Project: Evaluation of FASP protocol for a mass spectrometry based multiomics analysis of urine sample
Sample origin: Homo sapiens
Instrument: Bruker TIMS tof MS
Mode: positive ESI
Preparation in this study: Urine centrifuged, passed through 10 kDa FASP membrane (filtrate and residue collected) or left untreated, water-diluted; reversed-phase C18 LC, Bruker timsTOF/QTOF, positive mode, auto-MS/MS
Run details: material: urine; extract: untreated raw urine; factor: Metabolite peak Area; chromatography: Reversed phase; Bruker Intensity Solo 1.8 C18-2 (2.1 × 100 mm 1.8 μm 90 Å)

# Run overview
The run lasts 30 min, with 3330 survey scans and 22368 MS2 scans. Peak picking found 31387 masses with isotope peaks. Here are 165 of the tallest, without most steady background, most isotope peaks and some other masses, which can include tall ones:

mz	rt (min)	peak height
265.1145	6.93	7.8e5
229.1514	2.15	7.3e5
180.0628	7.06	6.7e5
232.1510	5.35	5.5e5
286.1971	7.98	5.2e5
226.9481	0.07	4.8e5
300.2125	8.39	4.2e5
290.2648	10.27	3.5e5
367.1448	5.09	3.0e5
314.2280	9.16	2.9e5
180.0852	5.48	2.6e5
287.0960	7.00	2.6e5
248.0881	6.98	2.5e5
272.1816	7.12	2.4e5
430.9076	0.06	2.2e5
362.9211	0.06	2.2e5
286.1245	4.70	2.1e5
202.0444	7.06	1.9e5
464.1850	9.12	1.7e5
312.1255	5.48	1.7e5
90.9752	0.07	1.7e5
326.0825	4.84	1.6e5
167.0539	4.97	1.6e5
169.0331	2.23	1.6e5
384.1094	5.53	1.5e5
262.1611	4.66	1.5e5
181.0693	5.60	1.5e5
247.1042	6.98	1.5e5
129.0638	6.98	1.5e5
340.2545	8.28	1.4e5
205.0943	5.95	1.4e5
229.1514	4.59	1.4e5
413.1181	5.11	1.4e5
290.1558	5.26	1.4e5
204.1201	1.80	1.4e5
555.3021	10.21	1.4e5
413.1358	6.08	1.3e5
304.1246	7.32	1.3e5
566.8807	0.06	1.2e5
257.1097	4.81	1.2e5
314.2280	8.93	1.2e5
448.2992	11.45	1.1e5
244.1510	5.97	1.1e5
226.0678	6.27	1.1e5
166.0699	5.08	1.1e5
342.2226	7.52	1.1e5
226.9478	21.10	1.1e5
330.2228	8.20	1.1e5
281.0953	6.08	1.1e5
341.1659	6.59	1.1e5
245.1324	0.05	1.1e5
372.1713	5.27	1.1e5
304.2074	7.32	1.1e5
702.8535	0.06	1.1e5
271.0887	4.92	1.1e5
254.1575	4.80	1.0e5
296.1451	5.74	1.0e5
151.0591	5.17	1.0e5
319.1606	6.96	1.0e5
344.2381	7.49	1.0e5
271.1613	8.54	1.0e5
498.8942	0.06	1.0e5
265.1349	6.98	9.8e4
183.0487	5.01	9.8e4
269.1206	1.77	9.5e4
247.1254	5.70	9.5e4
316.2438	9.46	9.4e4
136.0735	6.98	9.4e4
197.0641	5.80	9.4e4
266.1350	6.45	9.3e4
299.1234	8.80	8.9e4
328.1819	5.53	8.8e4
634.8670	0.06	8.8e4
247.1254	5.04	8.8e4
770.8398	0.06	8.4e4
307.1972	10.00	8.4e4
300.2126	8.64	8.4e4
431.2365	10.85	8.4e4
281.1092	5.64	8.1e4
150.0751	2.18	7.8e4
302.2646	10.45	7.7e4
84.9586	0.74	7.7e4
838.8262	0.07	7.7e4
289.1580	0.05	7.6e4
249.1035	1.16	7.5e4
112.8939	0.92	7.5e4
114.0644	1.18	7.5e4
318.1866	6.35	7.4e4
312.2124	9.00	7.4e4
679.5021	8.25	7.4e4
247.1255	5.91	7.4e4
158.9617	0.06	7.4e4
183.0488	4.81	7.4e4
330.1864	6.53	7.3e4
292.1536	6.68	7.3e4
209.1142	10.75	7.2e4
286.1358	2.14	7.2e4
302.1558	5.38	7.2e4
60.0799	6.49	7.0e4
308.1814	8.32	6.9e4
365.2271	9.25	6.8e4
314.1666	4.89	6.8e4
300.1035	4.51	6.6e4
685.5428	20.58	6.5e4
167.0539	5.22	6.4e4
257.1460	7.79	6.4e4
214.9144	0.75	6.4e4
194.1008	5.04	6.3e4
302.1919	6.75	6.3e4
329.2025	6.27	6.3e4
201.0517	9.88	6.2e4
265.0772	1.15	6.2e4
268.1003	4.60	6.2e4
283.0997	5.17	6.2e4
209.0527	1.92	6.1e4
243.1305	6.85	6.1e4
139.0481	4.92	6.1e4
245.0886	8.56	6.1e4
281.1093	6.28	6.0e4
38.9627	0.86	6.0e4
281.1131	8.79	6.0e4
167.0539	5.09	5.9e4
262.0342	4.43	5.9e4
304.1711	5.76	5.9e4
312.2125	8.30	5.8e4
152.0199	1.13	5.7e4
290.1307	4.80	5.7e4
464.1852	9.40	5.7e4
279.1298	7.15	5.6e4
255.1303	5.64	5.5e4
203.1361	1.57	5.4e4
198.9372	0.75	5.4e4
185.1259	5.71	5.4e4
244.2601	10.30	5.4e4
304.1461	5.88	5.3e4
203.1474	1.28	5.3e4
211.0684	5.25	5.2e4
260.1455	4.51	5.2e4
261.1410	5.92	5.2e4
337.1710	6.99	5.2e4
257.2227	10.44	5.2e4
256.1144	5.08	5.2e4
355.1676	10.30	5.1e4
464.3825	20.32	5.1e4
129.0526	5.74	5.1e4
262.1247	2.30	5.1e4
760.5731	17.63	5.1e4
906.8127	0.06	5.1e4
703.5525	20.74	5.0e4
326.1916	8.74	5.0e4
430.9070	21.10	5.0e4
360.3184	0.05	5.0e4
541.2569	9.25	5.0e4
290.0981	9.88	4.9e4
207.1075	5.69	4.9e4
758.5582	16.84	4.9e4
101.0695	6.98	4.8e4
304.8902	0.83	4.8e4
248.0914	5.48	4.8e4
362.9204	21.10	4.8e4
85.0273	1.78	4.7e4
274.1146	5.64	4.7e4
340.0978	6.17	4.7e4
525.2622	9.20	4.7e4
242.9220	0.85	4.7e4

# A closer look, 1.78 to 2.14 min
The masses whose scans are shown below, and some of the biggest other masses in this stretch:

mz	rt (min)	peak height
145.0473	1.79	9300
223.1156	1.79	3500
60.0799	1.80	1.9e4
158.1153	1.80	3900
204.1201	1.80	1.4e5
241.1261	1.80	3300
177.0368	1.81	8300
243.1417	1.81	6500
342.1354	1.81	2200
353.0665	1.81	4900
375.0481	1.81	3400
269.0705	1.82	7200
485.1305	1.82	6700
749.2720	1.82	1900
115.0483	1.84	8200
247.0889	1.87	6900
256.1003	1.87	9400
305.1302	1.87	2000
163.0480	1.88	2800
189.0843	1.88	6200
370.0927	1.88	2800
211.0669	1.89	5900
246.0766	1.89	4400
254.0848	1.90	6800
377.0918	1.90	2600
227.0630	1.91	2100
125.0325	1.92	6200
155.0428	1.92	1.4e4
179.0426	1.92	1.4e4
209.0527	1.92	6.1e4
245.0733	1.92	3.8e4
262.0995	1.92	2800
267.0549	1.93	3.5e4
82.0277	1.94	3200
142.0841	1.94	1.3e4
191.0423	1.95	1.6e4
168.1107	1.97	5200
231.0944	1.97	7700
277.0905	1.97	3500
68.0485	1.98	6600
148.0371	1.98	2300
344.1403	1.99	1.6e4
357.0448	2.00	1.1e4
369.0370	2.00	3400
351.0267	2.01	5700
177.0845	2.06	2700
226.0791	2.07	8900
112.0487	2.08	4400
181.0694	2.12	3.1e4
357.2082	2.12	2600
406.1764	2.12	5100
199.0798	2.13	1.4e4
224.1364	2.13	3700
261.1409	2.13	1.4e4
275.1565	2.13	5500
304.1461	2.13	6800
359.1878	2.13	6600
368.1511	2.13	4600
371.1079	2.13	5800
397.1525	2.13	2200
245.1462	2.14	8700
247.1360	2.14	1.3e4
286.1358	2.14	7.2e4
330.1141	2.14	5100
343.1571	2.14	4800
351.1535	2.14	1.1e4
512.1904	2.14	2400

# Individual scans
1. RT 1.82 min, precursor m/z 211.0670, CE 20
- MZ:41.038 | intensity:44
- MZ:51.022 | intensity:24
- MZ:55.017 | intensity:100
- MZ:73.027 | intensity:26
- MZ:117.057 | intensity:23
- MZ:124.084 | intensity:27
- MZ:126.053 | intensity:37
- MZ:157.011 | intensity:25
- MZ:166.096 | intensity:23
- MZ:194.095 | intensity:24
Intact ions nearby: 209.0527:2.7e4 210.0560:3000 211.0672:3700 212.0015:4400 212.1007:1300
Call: Small ions: 73.027 C3H5O2+, 55.017 C3H3O+, 41.038 C3H5+.

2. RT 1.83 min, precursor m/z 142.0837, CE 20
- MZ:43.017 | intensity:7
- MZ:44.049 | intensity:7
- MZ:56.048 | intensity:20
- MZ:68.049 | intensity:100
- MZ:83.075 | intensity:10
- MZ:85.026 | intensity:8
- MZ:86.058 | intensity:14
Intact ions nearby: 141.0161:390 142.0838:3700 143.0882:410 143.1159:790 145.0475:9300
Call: Ion C7H12NO2+, likely [M+H]+ of C7H11NO2; structure open. Confidence 0.85.
Fragment ions:
- m/z 43.017 C2H3O+ (C5H9NO lost)
- m/z 44.049 C2H6N+ (C5H6O2 lost)
- m/z 56.048 C3H6N+ (C4H6O2 lost)
- m/z 68.049 C4H6N+ (C3H6O2 lost)
- m/z 85.026 C4H5O2+ (C3H7N lost)
- m/z 86.058 C4H8NO+ (C3H4O lost)

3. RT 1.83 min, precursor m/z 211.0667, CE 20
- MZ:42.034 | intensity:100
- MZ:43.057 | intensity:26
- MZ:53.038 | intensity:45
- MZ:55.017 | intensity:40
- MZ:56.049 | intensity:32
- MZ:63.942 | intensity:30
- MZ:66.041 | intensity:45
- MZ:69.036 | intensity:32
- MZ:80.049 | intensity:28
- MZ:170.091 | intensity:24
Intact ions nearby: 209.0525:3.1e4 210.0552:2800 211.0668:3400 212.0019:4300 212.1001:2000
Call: Small ions: 56.049 C3H6N+, 55.017 C3H3O+, 42.034 C2H4N+.

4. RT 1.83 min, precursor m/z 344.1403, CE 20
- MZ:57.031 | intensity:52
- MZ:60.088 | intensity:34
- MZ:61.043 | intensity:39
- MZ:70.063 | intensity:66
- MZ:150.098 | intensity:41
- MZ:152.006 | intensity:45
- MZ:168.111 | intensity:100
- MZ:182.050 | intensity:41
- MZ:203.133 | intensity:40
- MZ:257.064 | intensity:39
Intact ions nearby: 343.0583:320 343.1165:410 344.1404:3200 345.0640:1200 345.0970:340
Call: Precursor loses C6H8O6 to 168.111. Small ions: 70.063 C4H8N+. Often a marker: 70.063 (proline immonium); isomers are possible.

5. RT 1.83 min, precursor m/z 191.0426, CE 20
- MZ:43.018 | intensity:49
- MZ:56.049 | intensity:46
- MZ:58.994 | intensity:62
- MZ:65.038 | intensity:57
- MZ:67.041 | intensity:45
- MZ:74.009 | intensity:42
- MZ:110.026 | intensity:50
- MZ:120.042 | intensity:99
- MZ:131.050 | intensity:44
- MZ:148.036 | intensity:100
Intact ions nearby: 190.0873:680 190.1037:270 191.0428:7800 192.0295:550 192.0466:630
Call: Tentative composition C9H7N2O3+. This scan alone may not settle the call. Some main peaks are unassigned, so the spectrum may be mixed.

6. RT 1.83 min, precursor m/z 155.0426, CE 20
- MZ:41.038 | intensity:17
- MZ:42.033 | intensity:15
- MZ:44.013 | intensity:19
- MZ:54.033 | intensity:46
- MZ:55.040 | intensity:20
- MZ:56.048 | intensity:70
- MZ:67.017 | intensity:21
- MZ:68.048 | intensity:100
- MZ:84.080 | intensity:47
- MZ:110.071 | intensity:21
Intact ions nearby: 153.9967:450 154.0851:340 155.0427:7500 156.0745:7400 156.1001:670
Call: Ion C6H7N2O3+, likely [M+H]+ of C6H6N2O3; structure open. Confidence 0.76.
Fragment ions:
- m/z 41.038 C3H5+ (C3H2N2O3 lost)
- m/z 42.033 C2H4N+ (C4H3NO3 lost)
- m/z 44.013 CH2NO+ (C5H5NO2 lost)
- m/z 54.033 C3H4N+ (C3H3NO3 lost)
- m/z 56.048 C3H6N+ (C3HNO3 lost)
- m/z 67.017 C4H3O+ (C2H4N2O2 lost)
- m/z 68.048 C4H6N+ (C2HNO3 lost)
Structure candidates for C6H6N2O3 [M+H]+, most likely first:
- Acipimox, Cc1cnc(C(=O)O)c[n+]1[O-] 27%
- none of these 73%

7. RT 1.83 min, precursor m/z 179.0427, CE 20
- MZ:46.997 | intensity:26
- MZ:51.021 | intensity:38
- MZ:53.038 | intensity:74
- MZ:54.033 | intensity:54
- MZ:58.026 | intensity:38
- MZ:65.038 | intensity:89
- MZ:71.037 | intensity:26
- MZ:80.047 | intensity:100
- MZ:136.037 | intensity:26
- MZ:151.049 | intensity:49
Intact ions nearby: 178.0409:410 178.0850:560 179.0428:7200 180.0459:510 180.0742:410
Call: Tentative composition C8H7N2O3+. This scan alone may not settle the call. Confidence 0.76.
Fragment ions:
- m/z 51.021 C4H3+ (C4H4N2O3 lost)
- m/z 53.038 C4H5+ (C4H2N2O3 lost)
- m/z 54.033 C3H4N+ (C5H3NO3 lost)
- m/z 65.038 C5H5+ (C3H2N2O3 lost)
- m/z 136.037 C7H6NO2+ (HNCO lost)
- m/z 151.049 C7H7N2O2+ (CO lost)

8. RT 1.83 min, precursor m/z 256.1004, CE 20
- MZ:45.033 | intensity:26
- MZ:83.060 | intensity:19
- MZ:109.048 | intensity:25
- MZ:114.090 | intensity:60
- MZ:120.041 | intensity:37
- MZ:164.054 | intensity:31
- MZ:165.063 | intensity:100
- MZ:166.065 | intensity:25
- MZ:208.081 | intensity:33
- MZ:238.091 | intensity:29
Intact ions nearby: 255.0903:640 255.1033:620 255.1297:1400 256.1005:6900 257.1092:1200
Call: [M+H]+ of C9H13N5O4; best candidate, uncertain: 7,8-Dihydroneopterin, N=c1nc(O)c2c([nH]1)NCC(C(O)C(O)CO)=N2. This scan alone may not settle the call. Confidence 0.62.
Fragment ions:
- m/z 45.033 C2H5O+
- m/z 83.060 C4H7N2+ (C5H7N3O4 lost)
- m/z 109.048 C3H9O4+ (C6H5N5 lost)
- m/z 114.090 C6H12NO+ (C3H2N4O3 lost)
- m/z 208.081 C8H10N5O2+ (CH4O2 lost)
- m/z 238.091 C9H12N5O3+ (H2O lost)
Structure candidates for C9H13N5O4 [M+H]+, most likely first:
- 7,8-Dihydroneopterin, N=c1nc(O)c2c([nH]1)NCC(C(O)C(O)CO)=N2 62%
- Nc1nc2c(c(=O)[nH]1)NCC(C(O)C(O)CO)=N2 12%
- Nc1nc2c(c(=O)[nH]1)NCN2CC(=O)C(O)CO 4%
- none of these 22%

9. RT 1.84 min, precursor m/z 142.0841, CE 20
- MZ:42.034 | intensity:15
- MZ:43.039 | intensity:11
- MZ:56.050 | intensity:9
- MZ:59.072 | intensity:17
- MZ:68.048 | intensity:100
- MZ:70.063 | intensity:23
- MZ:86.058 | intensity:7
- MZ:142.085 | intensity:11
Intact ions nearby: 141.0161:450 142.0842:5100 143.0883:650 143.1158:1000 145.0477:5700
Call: Ion C7H12NO2+, likely [M+H]+ of C7H11NO2; structure open. This scan alone may not settle the call. Confidence 0.85.
Fragment ions:
- m/z 42.034 C2H4N+ (C5H8O2 lost)
- m/z 56.050 C3H6N+ (C4H6O2 lost)
- m/z 68.048 C4H6N+ (C3H6O2 lost)
- m/z 86.058 C4H8NO+ (C3H4O lost)
- m/z 142.085 precursor

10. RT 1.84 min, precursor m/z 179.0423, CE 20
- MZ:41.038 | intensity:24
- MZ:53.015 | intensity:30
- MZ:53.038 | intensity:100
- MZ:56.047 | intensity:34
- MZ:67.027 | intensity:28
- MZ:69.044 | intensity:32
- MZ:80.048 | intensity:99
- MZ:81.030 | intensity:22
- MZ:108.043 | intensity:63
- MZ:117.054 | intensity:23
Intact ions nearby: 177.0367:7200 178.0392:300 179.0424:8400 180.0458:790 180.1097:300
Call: Tentative composition C8H7N2O3+. This scan alone may not settle the call. Confidence 0.75.
Fragment ions:
- m/z 53.038 C4H5+ (C4H2N2O3 lost)
- m/z 67.027 C3H3N2+ (C5H4O3 lost)
- m/z 80.048 C5H6N+ (C3HNO3 lost)
- m/z 108.043 C6H6NO+ (C2HNO2 lost)

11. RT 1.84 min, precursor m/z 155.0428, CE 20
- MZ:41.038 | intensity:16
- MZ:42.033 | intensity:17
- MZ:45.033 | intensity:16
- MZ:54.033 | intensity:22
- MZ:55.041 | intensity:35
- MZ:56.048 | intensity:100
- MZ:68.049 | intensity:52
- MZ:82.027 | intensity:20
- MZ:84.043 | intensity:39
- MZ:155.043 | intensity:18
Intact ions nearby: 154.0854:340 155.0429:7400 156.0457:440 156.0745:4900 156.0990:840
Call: Ion C6H7N2O3+, likely [M+H]+ of C6H6N2O3; structure open. This scan alone may not settle the call. Confidence 0.74.
Fragment ions:
- m/z 41.038 C3H5+ (C3H2N2O3 lost)
- m/z 42.033 C2H4N+ (C4H3NO3 lost)
- m/z 45.033 C2H5O+ (C4H2N2O2 lost)
- m/z 54.033 C3H4N+ (C3H3NO3 lost)
- m/z 56.048 C3H6N+ (C3HNO3 lost)
- m/z 68.049 C4H6N+ (C2HNO3 lost)
- m/z 82.027 C4H4NO+ (C2H3NO2 lost)
- m/z 84.043 C4H6NO+ (C2HNO2 lost)
- m/z 155.043 precursor
Structure candidates for C6H6N2O3 [M+H]+, most likely first:
- Acipimox, Cc1cnc(C(=O)O)c[n+]1[O-] 26%
- none of these 74%

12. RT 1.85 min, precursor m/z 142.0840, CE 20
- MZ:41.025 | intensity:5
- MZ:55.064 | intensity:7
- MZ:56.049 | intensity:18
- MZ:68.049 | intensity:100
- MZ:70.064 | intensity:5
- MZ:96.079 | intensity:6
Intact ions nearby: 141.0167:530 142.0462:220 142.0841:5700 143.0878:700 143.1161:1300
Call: Ion C7H12NO2+, likely [M+H]+ of C7H11NO2; structure open. This scan alone may not settle the call. Confidence 0.85.
Fragment ions:
- m/z 56.049 C3H6N+ (C4H6O2 lost)
- m/z 68.049 C4H6N+ (C3H6O2 lost)
- m/z 70.064 C4H8N+ (C3H4O2 lost)
- m/z 96.079 C6H10N+ (CH2O2 lost)

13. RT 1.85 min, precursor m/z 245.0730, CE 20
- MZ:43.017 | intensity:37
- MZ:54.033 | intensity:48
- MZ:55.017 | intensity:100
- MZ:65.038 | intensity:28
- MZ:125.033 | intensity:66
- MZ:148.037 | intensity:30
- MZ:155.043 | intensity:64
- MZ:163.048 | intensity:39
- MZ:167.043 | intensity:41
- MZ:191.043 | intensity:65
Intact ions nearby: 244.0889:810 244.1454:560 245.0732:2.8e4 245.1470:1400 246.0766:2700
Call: Ion C9H13N2O6+, likely [M+H]+ of C9H12N2O6; structure open. Confidence 0.99.
Fragment ions:
- m/z 43.017 C2H3O+
- m/z 54.033 C3H4N+ (C6H9NO6 lost)
- m/z 55.017 C3H3O+ (C6H10N2O5 lost)
- m/z 65.038 C5H5+ (C4H8N2O6 lost)
- m/z 125.033 C5H5N2O2+ (C4H8O4 lost)
- m/z 148.037 C8H6NO2+
- m/z 155.043 C6H7N2O3+ (C3H6O3 lost)
- m/z 163.048 C8H7N2O2+
- m/z 167.043 C7H7N2O3+ (C2H6O3 lost)
- m/z 191.043 C9H7N2O3+ (3 H2O lost)
Structure candidates for C9H12N2O6 [M+H]+, most likely first:
- Pseudouridine, O=c1[nH]cc(C2OC(CO)C(O)C2O)c(=O)[nH]1 35%
- 5-(3,4,5-trihydroxyoxan-2-yl)-1H-pyrimidine-2,4-dione, O=c1[nH]cc(C2OCC(O)C(O)C2O)c(=O)[nH]1 7%
- O=C1C=NC(C2OC(CO)C(O)C2O)C(=O)N1 5%
- O=C1N=NC=C1C1OC(CO)C(O)C(O)C1O 4%
- O=c1cc(C2OC(CO)C(O)C2O)[nH]c(=O)[nH]1 3%
- none of these 46%

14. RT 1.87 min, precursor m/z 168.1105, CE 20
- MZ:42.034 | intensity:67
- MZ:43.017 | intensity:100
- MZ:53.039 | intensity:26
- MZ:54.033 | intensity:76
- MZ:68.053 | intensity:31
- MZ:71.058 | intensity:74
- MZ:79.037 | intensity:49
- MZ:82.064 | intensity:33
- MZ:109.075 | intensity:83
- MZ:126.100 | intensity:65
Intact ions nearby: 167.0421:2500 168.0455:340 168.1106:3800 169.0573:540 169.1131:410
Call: Ion C8H14N3O+, likely [M+H]+ of C8H13N3O; structure open. This scan alone may not settle the call. Confidence 0.77.
Fragment ions:
- m/z 42.034 C2H4N+ (C6H10N2O lost)
- m/z 43.017 C2H3O+ (C6H11N3 lost)
- m/z 53.039 C4H5+ (C4H9N3O lost)
- m/z 54.033 C3H4N+ (C5H10N2O lost)
- m/z 71.058 C3H7N2+ (C5H7NO lost)
- m/z 82.064 C5H8N+ (C3H6N2O lost)
- m/z 109.075 C6H9N2+ (C2H5NO lost)
- m/z 126.100 C6H12N3+ (C2H2O lost)
Structure candidates for C8H13N3O [M+H]+, most likely first:
- N-[2-(1-methylimidazol-4-yl)ethyl]acetamide, CC(=O)NCCc1cn(C)cn1 12%
- CC(=O)NN=C1C=CN(C)CC1 (in silico) 5%
- none of these 83%

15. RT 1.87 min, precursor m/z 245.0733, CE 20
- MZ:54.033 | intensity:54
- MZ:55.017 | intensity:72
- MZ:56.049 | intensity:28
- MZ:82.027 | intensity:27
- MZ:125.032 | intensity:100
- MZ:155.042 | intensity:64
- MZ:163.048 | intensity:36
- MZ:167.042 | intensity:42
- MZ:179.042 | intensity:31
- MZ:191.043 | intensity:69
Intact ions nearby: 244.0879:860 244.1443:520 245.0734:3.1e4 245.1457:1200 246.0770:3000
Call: Ion C9H13N2O6+, likely [M+H]+ of C9H12N2O6; structure open. Confidence 0.99.
Fragment ions:
- m/z 54.033 C3H4N+ (C6H9NO6 lost)
- m/z 55.017 C3H3O+ (C6H10N2O5 lost)
- m/z 56.049 C3H6N+ (C6H7NO6 lost)
- m/z 82.027 C4H4NO+ (C5H9NO5 lost)
- m/z 125.032 C5H5N2O2+ (C4H8O4 lost)
- m/z 163.048 C8H7N2O2+
- m/z 191.043 C9H7N2O3+ (3 H2O lost)
Structure candidates for C9H12N2O6 [M+H]+, most likely first:
- Pseudouridine, O=c1[nH]cc(C2OC(CO)C(O)C2O)c(=O)[nH]1 35%
- 5-(3,4,5-trihydroxyoxan-2-yl)-1H-pyrimidine-2,4-dione, O=c1[nH]cc(C2OCC(O)C(O)C2O)c(=O)[nH]1 7%
- O=C1C=NC(C2OC(CO)C(O)C2O)C(=O)N1 5%
- O=C1N=NC=C1C1OC(CO)C(O)C(O)C1O 4%
- O=c1cc(C2OC(CO)C(O)C2O)[nH]c(=O)[nH]1 3%
- none of these 46%

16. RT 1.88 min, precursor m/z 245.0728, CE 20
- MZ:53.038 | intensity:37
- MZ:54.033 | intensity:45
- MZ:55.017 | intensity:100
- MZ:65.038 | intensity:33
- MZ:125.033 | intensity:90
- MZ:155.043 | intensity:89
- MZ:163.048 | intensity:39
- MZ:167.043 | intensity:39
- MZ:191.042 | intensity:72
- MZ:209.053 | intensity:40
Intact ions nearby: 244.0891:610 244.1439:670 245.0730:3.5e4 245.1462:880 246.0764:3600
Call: Ion C9H13N2O6+, likely [M+H]+ of C9H12N2O6; structure open. Confidence 0.99.
Fragment ions:
- m/z 53.038 C4H5+ (C5H8N2O6 lost)
- m/z 54.033 C3H4N+ (C6H9NO6 lost)
- m/z 55.017 C3H3O+ (C6H10N2O5 lost)
- m/z 65.038 C5H5+ (C4H8N2O6 lost)
- m/z 125.033 C5H5N2O2+ (C4H8O4 lost)
- m/z 155.043 C6H7N2O3+ (C3H6O3 lost)
- m/z 167.043 C7H7N2O3+ (C2H6O3 lost)
- m/z 191.042 C9H7N2O3+ (3 H2O lost)
- m/z 209.053 C9H9N2O4+ (2 H2O lost)
Structure candidates for C9H12N2O6 [M+H]+, most likely first:
- Pseudouridine, O=c1[nH]cc(C2OC(CO)C(O)C2O)c(=O)[nH]1 35%
- 5-(3,4,5-trihydroxyoxan-2-yl)-1H-pyrimidine-2,4-dione, O=c1[nH]cc(C2OCC(O)C(O)C2O)c(=O)[nH]1 7%
- O=C1C=NC(C2OC(CO)C(O)C2O)C(=O)N1 5%
- O=C1N=NC=C1C1OC(CO)C(O)C(O)C1O 4%
- O=c1cc(C2OC(CO)C(O)C2O)[nH]c(=O)[nH]1 3%
- none of these 46%

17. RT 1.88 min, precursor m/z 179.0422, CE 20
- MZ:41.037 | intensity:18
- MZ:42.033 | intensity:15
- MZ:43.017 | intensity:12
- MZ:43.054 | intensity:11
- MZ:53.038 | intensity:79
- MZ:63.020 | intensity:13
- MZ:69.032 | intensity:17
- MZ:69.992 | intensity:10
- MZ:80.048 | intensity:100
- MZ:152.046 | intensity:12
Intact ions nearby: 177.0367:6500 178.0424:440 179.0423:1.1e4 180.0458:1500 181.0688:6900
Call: Comes out with scan 15, which has this ion among its fragments, so it may be a piece broken off in the ion source. Going by this scan only: Ion C8H7N2O3+, likely [M+H]+ of C8H6N2O3; structure open. This scan alone may not settle the call. Confidence 0.71.
Fragment ions:
- m/z 42.033 C2H4N+ (C6H3NO3 lost)
- m/z 43.017 C2H3O+ (C6H4N2O2 lost)
- m/z 53.038 C4H5+ (C4H2N2O3 lost)
- m/z 69.032 C4H5O+ (C4H2N2O2 lost)
- m/z 69.992 C2NO2+ (C6H7NO lost)
- m/z 80.048 C5H6N+ (C3HNO3 lost)
Structure candidates for C8H6N2O3 [M+H]+, most likely first:
- 5-(2-furanylmethylidene)imidazolidine-2,4-dione, O=C1NC(=O)C(=Cc2ccco2)N1 9%
- 6-methyl-5H-pyrrolo[3,4-c]pyridine-1,3,4-trione, Cc1cc2c(c(=O)[nH]1)C(=O)NC2=O 3%
- none of these 88%

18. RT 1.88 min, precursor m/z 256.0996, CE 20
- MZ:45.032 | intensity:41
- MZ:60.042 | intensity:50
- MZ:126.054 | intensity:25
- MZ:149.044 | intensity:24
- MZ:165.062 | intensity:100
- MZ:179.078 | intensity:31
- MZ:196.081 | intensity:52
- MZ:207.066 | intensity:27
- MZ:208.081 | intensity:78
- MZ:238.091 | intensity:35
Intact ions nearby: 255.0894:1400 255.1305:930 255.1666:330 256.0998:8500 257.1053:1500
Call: [M+H]+ of C9H13N5O4; best candidate, uncertain: 7,8-Dihydroneopterin, N=c1nc(O)c2c([nH]1)NCC(C(O)C(O)CO)=N2. This scan alone may not settle the call. Confidence 0.51.
Fragment ions:
- m/z 45.032 C2H5O+
- m/z 126.054 C6H8NO2+ (C3H6N4O2 lost)
- m/z 149.044 C6H5N4O+ (C3H9NO3 lost)
- m/z 179.078 C4H11N4O4+ (C5H3N lost)
- m/z 196.081 C7H10N5O2+ (C2H4O2 lost)
- m/z 208.081 C8H10N5O2+ (CH4O2 lost)
- m/z 238.091 C9H12N5O3+ (H2O lost)
Structure candidates for C9H13N5O4 [M+H]+, most likely first:
- 7,8-Dihydroneopterin, N=c1nc(O)c2c([nH]1)NCC(C(O)C(O)CO)=N2 51%
- Nc1nc2c(c(=O)[nH]1)NCC(C(O)C(O)CO)=N2 5%
- none of these 44%

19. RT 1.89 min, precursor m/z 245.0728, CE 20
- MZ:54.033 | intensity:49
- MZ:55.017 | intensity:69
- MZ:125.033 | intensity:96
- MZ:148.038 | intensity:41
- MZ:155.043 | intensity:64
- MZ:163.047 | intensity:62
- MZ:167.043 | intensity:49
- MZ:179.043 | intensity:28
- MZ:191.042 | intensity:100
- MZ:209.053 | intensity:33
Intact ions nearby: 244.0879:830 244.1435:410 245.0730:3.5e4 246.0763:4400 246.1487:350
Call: Ion C9H13N2O6+, likely [M+H]+ of C9H12N2O6; structure open. Confidence 0.98.
Fragment ions:
- m/z 54.033 C3H4N+ (C6H9NO6 lost)
- m/z 55.017 C3H3O+ (C6H10N2O5 lost)
- m/z 125.033 C5H5N2O2+ (C4H8O4 lost)
- m/z 148.038 C8H6NO2+
- m/z 155.043 C6H7N2O3+ (C3H6O3 lost)
- m/z 167.043 C7H7N2O3+ (C2H6O3 lost)
- m/z 179.043 C8H7N2O3+
- m/z 191.042 C9H7N2O3+ (3 H2O lost)
- m/z 209.053 C9H9N2O4+ (2 H2O lost)
Structure candidates for C9H12N2O6 [M+H]+, most likely first:
- Pseudouridine, O=c1[nH]cc(C2OC(CO)C(O)C2O)c(=O)[nH]1 34%
- 5-(3,4,5-trihydroxyoxan-2-yl)-1H-pyrimidine-2,4-dione, O=c1[nH]cc(C2OCC(O)C(O)C2O)c(=O)[nH]1 7%
- O=C1C=NC(C2OC(CO)C(O)C2O)C(=O)N1 5%
- O=C1N=NC=C1C1OC(CO)C(O)C(O)C1O 4%
- O=c1cc(C2OC(CO)C(O)C2O)[nH]c(=O)[nH]1 3%
- none of these 47%

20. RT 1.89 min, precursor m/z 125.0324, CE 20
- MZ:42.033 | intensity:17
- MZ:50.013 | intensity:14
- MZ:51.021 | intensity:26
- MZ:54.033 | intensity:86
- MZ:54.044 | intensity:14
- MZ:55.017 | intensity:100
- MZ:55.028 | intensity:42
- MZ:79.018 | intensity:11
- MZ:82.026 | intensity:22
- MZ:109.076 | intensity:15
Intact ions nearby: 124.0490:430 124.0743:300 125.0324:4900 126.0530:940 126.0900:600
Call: Comes out with scan 13, which has this ion among its fragments, so it may be a piece broken off in the ion source. Going by this scan only: Composition C5H5N2O2+; not identified further. Confidence 0.99.
Fragment ions:
- m/z 42.033 C2H4N+ (C3HNO2 lost)
- m/z 51.021 C4H3+ (CH2N2O2 lost)
- m/z 54.033 C3H4N+ (C2HNO2 lost)
- m/z 55.017 C3H3O+ (C2H2N2O lost)
- m/z 55.028 C2H3N2+ (C3H2O2 lost)

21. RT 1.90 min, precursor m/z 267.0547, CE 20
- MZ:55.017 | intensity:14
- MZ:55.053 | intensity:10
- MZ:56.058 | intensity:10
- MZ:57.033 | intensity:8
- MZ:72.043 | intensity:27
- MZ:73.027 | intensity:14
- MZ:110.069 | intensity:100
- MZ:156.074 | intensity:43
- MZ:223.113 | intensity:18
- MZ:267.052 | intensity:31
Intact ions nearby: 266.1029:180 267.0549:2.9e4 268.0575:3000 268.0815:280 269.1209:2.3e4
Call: Comes out with scan 13, and the two masses fit one molecule, C9H12N2O6, as [M+H]+ there and [M+Na]+ here. That would make the ion C9H12N2NaO6+.

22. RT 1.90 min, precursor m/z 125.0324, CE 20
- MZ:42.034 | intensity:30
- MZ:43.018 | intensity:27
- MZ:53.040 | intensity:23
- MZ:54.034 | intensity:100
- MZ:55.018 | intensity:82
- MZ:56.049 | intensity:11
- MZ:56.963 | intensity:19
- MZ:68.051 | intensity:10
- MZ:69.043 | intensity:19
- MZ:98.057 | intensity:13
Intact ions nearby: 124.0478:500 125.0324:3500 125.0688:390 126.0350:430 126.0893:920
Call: Appears at about the same time as scan 13, whose fragments include this mass, so it may be a piece broken off in the ion source. Going by this scan only: Composition C5H5N2O2+; not identified further. Confidence 0.99.
Fragment ions:
- m/z 42.034 C2H4N+ (C3HNO2 lost)
- m/z 43.018 C2H3O+ (C3H2N2O lost)
- m/z 53.040 C4H5+ (CN2O2 lost)
- m/z 54.034 C3H4N+ (C2HNO2 lost)
- m/z 55.018 C3H3O+ (C2H2N2O lost)
- m/z 69.043 C3H5N2+ (C2O2 lost)

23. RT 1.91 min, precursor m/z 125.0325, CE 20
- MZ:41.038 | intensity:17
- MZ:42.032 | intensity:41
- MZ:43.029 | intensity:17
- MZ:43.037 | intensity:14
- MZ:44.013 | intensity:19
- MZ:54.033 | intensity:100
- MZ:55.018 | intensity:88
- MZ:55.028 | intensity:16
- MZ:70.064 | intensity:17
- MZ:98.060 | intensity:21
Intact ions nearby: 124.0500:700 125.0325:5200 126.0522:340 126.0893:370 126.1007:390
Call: Comes out with scan 13, whose fragments include this mass, so it may be a piece broken off in the ion source. From this scan alone: Composition C5H5N2O2+; not identified further. Confidence 0.99.
Fragment ions:
- m/z 41.038 C3H5+ (C2N2O2 lost)
- m/z 42.032 C2H4N+ (C3HNO2 lost)
- m/z 44.013 CH2NO+ (C4H3NO lost)
- m/z 54.033 C3H4N+ (C2HNO2 lost)
- m/z 55.018 C3H3O+ (C2H2N2O lost)
- m/z 55.028 C2H3N2+ (C3H2O2 lost)

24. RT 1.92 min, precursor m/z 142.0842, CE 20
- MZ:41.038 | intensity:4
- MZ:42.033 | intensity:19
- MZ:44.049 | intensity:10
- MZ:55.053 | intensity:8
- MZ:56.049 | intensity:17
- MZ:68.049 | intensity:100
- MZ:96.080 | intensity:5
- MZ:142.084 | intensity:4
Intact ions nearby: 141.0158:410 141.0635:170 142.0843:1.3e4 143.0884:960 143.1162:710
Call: Level 3: related to the [M+H]+ ion of 1-(dimethylamino)cyclopropanecarboxylic acid, CN(C)C1(C(=O)O)CC1, with +C (+12.0000 Da). That gives C7H11NO2 ([M+H]+). The link is tentative.
Fragment ions:
- m/z 41.038 C3H5+ (C4H7NO2 lost)
- m/z 42.033 C2H4N+ (C5H8O2 lost)
- m/z 44.049 C2H6N+ (C5H6O2 lost)
- m/z 55.053 C4H7+ (C3H5NO2 lost)
- m/z 56.049 C3H6N+ (C4H6O2 lost)
- m/z 68.049 C4H6N+ (C3H6O2 lost)
- m/z 96.080 C6H10N+ (CH2O2 lost)
- m/z 142.084 precursor

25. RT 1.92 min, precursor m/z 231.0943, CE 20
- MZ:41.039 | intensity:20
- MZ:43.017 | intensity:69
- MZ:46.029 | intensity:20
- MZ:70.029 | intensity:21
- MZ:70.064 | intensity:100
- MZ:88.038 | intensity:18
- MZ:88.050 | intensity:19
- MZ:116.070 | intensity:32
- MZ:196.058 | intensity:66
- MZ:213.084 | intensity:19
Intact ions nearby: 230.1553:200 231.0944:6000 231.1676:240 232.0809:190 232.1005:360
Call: Tentative formulas, best first: C9H15N2O5+ 0.68. The first would be C9H14N2O5 as [M+H]+. If C9H15N2O5+: fragment formulas: 213.084 C9H13N2O4+, 196.058 C9H10NO4+, 116.070 C5H10NO2+, 88.038 C3H6NO2+, 70.064 C4H8N+, 70.029 C3H4NO+, 46.029 CH4NO+, 43.017 C2H3O+, 41.039 C3H5+. Precursor loses H2O to 213.084, H2O + NH3 to 196.058.

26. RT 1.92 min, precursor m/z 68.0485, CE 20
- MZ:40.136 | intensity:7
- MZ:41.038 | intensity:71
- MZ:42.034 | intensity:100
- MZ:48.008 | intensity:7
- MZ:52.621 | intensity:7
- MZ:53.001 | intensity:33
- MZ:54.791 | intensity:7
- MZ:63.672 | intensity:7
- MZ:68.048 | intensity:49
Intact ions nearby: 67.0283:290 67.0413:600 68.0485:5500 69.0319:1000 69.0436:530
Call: Comes out with scan 2, whose fragments include this mass, so it may be a piece broken off in the ion source. Going by this scan only: Composition C4H6N+; not identified further. This scan alone may not settle the call. Confidence 0.98.
Fragment ions:
- m/z 41.038 C3H5+ (HCN lost)
- m/z 42.034 C2H4N+ (C2H2 lost)
- m/z 68.048 precursor
Structure candidates for C4H5N [M+H]+, most likely first:
- Methacrylonitrile, C=C(C)C#N 10%
- Pyrrole, c1cc[nH]c1 4%
- 3-methylidenecyclopropen-1-amine, C=C1C=C1N 3%
- cyclobut-2-en-1-imine, N=C1C=CC1 3%
- none of these 80%

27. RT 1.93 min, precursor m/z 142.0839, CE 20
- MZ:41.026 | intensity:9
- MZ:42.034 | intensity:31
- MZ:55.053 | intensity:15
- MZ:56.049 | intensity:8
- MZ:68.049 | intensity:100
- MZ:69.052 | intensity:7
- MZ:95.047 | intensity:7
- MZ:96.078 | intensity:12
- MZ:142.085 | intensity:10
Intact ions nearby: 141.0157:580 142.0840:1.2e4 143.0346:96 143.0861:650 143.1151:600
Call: Ion C7H12NO2+, likely [M+H]+ of C7H11NO2; structure open. Confidence 0.90. Class: Carboxylic acids and derivatives.
Fragment ions:
- m/z 42.034 C2H4N+ (C5H8O2 lost)
- m/z 55.053 C4H7+ (C3H5NO2 lost)
- m/z 56.049 C3H6N+ (C4H6O2 lost)
- m/z 68.049 C4H6N+ (C3H6O2 lost)
- m/z 95.047 C6H7O+ (CH5NO lost)
- m/z 142.085 precursor

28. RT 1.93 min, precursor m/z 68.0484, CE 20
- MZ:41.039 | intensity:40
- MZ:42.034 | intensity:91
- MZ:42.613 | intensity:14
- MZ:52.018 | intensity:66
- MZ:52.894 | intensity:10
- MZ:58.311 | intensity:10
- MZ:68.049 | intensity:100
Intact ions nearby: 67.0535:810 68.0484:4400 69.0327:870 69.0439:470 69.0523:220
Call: Elutes with scan 2, whose fragments include this mass, so it may be a piece formed before the scan. Going by this scan only: Tentative composition C4H6N+. Confidence 0.83.
Fragment ions:
- m/z 41.039 C3H5+ (HCN lost)
- m/z 42.034 C2H4N+ (C2H2 lost)
- m/z 52.018 C3H2N+ (CH4 lost)
- m/z 68.049 precursor

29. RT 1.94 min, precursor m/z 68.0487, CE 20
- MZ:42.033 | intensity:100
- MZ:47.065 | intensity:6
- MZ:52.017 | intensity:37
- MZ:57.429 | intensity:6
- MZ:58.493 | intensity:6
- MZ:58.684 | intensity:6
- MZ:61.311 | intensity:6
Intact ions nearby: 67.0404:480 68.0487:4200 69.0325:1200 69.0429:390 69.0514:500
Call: Comes out with scan 2, which has this ion among its fragments, so it may be a piece broken off in the ion source. Going by this scan only: Tentative composition C4H6N+. Confidence 0.64.
Fragment ions:
- m/z 42.033 C2H4N+ (C2H2 lost)
- m/z 52.017 C3H2N+ (CH4 lost)

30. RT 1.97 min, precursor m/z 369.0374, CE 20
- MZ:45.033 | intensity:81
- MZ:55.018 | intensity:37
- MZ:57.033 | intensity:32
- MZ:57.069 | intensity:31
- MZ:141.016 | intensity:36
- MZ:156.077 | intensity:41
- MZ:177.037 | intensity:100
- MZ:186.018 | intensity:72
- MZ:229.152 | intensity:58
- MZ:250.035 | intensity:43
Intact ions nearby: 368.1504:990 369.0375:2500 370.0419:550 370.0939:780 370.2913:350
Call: Small ions: 57.069 C4H9+, 57.033 C3H5O+, 55.018 C3H3O+, 45.033 C2H5O+.

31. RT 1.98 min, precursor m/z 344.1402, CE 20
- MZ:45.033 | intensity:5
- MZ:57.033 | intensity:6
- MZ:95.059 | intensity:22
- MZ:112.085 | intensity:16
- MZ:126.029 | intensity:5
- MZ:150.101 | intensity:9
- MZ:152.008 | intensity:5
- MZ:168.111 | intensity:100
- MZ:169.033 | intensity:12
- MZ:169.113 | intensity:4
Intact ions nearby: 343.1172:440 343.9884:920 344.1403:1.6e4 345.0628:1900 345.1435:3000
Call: Precursor loses C6H8O6 to 168.111. Small ions: 57.033 C3H5O+, 45.033 C2H5O+.

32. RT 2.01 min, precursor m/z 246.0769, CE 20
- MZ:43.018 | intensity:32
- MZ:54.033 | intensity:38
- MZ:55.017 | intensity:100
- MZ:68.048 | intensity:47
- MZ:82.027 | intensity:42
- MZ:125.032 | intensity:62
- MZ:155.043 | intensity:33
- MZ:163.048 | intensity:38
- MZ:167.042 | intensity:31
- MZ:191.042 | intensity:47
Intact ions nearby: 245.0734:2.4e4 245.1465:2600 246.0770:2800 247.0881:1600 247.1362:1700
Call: Small ions: 55.017 C3H3O+, 54.033 C3H4N+, 43.018 C2H3O+.

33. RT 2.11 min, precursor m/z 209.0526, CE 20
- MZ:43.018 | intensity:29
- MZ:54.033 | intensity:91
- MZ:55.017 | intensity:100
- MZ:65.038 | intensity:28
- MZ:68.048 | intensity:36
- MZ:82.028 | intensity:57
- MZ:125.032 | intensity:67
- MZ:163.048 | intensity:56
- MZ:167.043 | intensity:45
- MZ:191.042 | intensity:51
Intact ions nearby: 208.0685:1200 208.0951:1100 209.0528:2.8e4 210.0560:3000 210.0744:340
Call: This mass peaks at the same time as that of scan 13, and the two masses fit one molecule, C9H12N2O6, as [M+H]+ there and [M+H-2H2O]+ here. The ion is then C9H9N2O4+.
Fragment ions:
- m/z 43.018 C2H3O+ (C7H6N2O3 lost)
- m/z 54.033 C3H4N+ (C6H5NO4 lost)
- m/z 55.017 C3H3O+ (C6H6N2O3 lost)
- m/z 65.038 C5H5+ (C4H4N2O4 lost)
- m/z 68.048 C4H6N+ (C5H3NO4 lost)
- m/z 82.028 C4H4NO+ (C5H5NO3 lost)
- m/z 163.048 C8H7N2O2+ (CH2O2 lost)
- m/z 167.043 C7H7N2O3+ (C2H2O lost)

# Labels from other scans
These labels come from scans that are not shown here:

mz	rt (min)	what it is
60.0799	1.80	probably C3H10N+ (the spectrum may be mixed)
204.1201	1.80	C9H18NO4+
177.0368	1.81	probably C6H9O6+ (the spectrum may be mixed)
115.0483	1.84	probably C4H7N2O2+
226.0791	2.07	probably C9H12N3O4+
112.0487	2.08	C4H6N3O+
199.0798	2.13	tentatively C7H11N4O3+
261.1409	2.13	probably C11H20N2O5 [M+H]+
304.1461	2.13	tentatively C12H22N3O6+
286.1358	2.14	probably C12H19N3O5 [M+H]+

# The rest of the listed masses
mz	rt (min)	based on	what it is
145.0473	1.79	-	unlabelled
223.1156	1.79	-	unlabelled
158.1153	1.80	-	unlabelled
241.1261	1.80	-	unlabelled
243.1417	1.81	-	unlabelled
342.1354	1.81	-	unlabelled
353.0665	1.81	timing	probably [2M+H]+ of the molecule that gives 177.0368 (C6H8O6)
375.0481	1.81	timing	probably [2M+Na]+ of the molecule that gives 177.0368 (C6H8O6)
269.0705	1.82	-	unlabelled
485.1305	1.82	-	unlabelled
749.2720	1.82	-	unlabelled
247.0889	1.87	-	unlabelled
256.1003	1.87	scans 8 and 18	tentatively 7,8-Dihydroneopterin, C9H13N5O4 [M+H]+
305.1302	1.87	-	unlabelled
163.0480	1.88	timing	probably an in-source fragment of the molecule that gives 245.0733 (C9H12N2O6)
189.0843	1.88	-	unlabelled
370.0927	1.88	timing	probably [2M+NH4]+ of the molecule that gives 177.0368 (C6H8O6)
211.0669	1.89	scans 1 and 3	unlabelled
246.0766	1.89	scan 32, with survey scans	probably an isotope peak of 245.0733
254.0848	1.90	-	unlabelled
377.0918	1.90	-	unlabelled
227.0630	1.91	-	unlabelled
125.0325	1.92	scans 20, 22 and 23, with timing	C5H5N2O2+, probably an in-source fragment of the molecule that gives 245.0733 (C9H12N2O6)
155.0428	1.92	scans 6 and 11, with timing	C6H7N2O3+, probably an in-source fragment of the molecule that gives 245.0733 (C9H12N2O6)
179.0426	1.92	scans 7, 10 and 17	probably C8H6N2O3 [M+H]+
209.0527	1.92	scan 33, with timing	probably [M+H-2H2O]+ of the molecule that gives 245.0733 (C9H12N2O6)
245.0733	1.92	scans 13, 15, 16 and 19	probably C9H12N2O6 [M+H]+
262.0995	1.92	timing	probably [M+NH4]+ of the molecule that gives 245.0733 (C9H12N2O6)
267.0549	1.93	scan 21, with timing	probably [M+Na]+ of the molecule that gives 245.0733 (C9H12N2O6)
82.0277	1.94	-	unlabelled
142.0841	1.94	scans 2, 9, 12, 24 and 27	probably C7H11NO2 [M+H]+
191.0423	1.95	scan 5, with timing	C9H7N2O3+, probably an in-source fragment of the molecule that gives 245.0733 (C9H12N2O6)
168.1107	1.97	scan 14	probably C8H13N3O [M+H]+
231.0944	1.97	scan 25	unlabelled
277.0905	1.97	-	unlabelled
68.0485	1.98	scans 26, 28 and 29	probably C4H6N+
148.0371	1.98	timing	probably an in-source fragment of the molecule that gives 245.0733 (C9H12N2O6)
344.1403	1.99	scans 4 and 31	unlabelled
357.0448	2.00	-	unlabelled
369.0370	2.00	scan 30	unlabelled
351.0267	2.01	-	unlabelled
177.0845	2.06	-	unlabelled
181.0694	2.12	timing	probably [M+H-H2O]+ of the molecule that gives 199.0798 (tentatively C7H10N4O3)
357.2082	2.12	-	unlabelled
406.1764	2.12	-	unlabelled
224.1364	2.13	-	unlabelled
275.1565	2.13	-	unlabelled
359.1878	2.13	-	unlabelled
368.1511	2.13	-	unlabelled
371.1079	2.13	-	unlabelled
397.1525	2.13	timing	probably [2M+H]+ of the molecule that gives 199.0798 (tentatively C7H10N4O3)
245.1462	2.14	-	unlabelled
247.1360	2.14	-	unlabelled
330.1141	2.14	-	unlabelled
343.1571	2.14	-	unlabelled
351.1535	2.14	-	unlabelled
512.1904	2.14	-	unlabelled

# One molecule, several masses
- At 1.81 min, 4 masses probably come from one molecule, C6H8O6: 177.0368 [M+H]+, 353.0665 [2M+H]+, 375.0481 [2M+Na]+ and 370.0927 [2M+NH4]+.
- At 1.92 min, 9 masses probably come from one molecule, C9H12N2O6: 245.0733 [M+H]+, 267.0549 [M+Na]+, 262.0995 [M+NH4]+, 209.0527 [M+H-2H2O]+, 125.0325 fragment, 148.0371 fragment, 155.0428 fragment, 163.0480 fragment and 191.0423 fragment.
- At 2.13 min, 3 masses probably come from one molecule, C7H10N4O3: 199.0798 [M+H]+, 181.0694 [M+H-H2O]+ and 397.1525 [2M+H]+.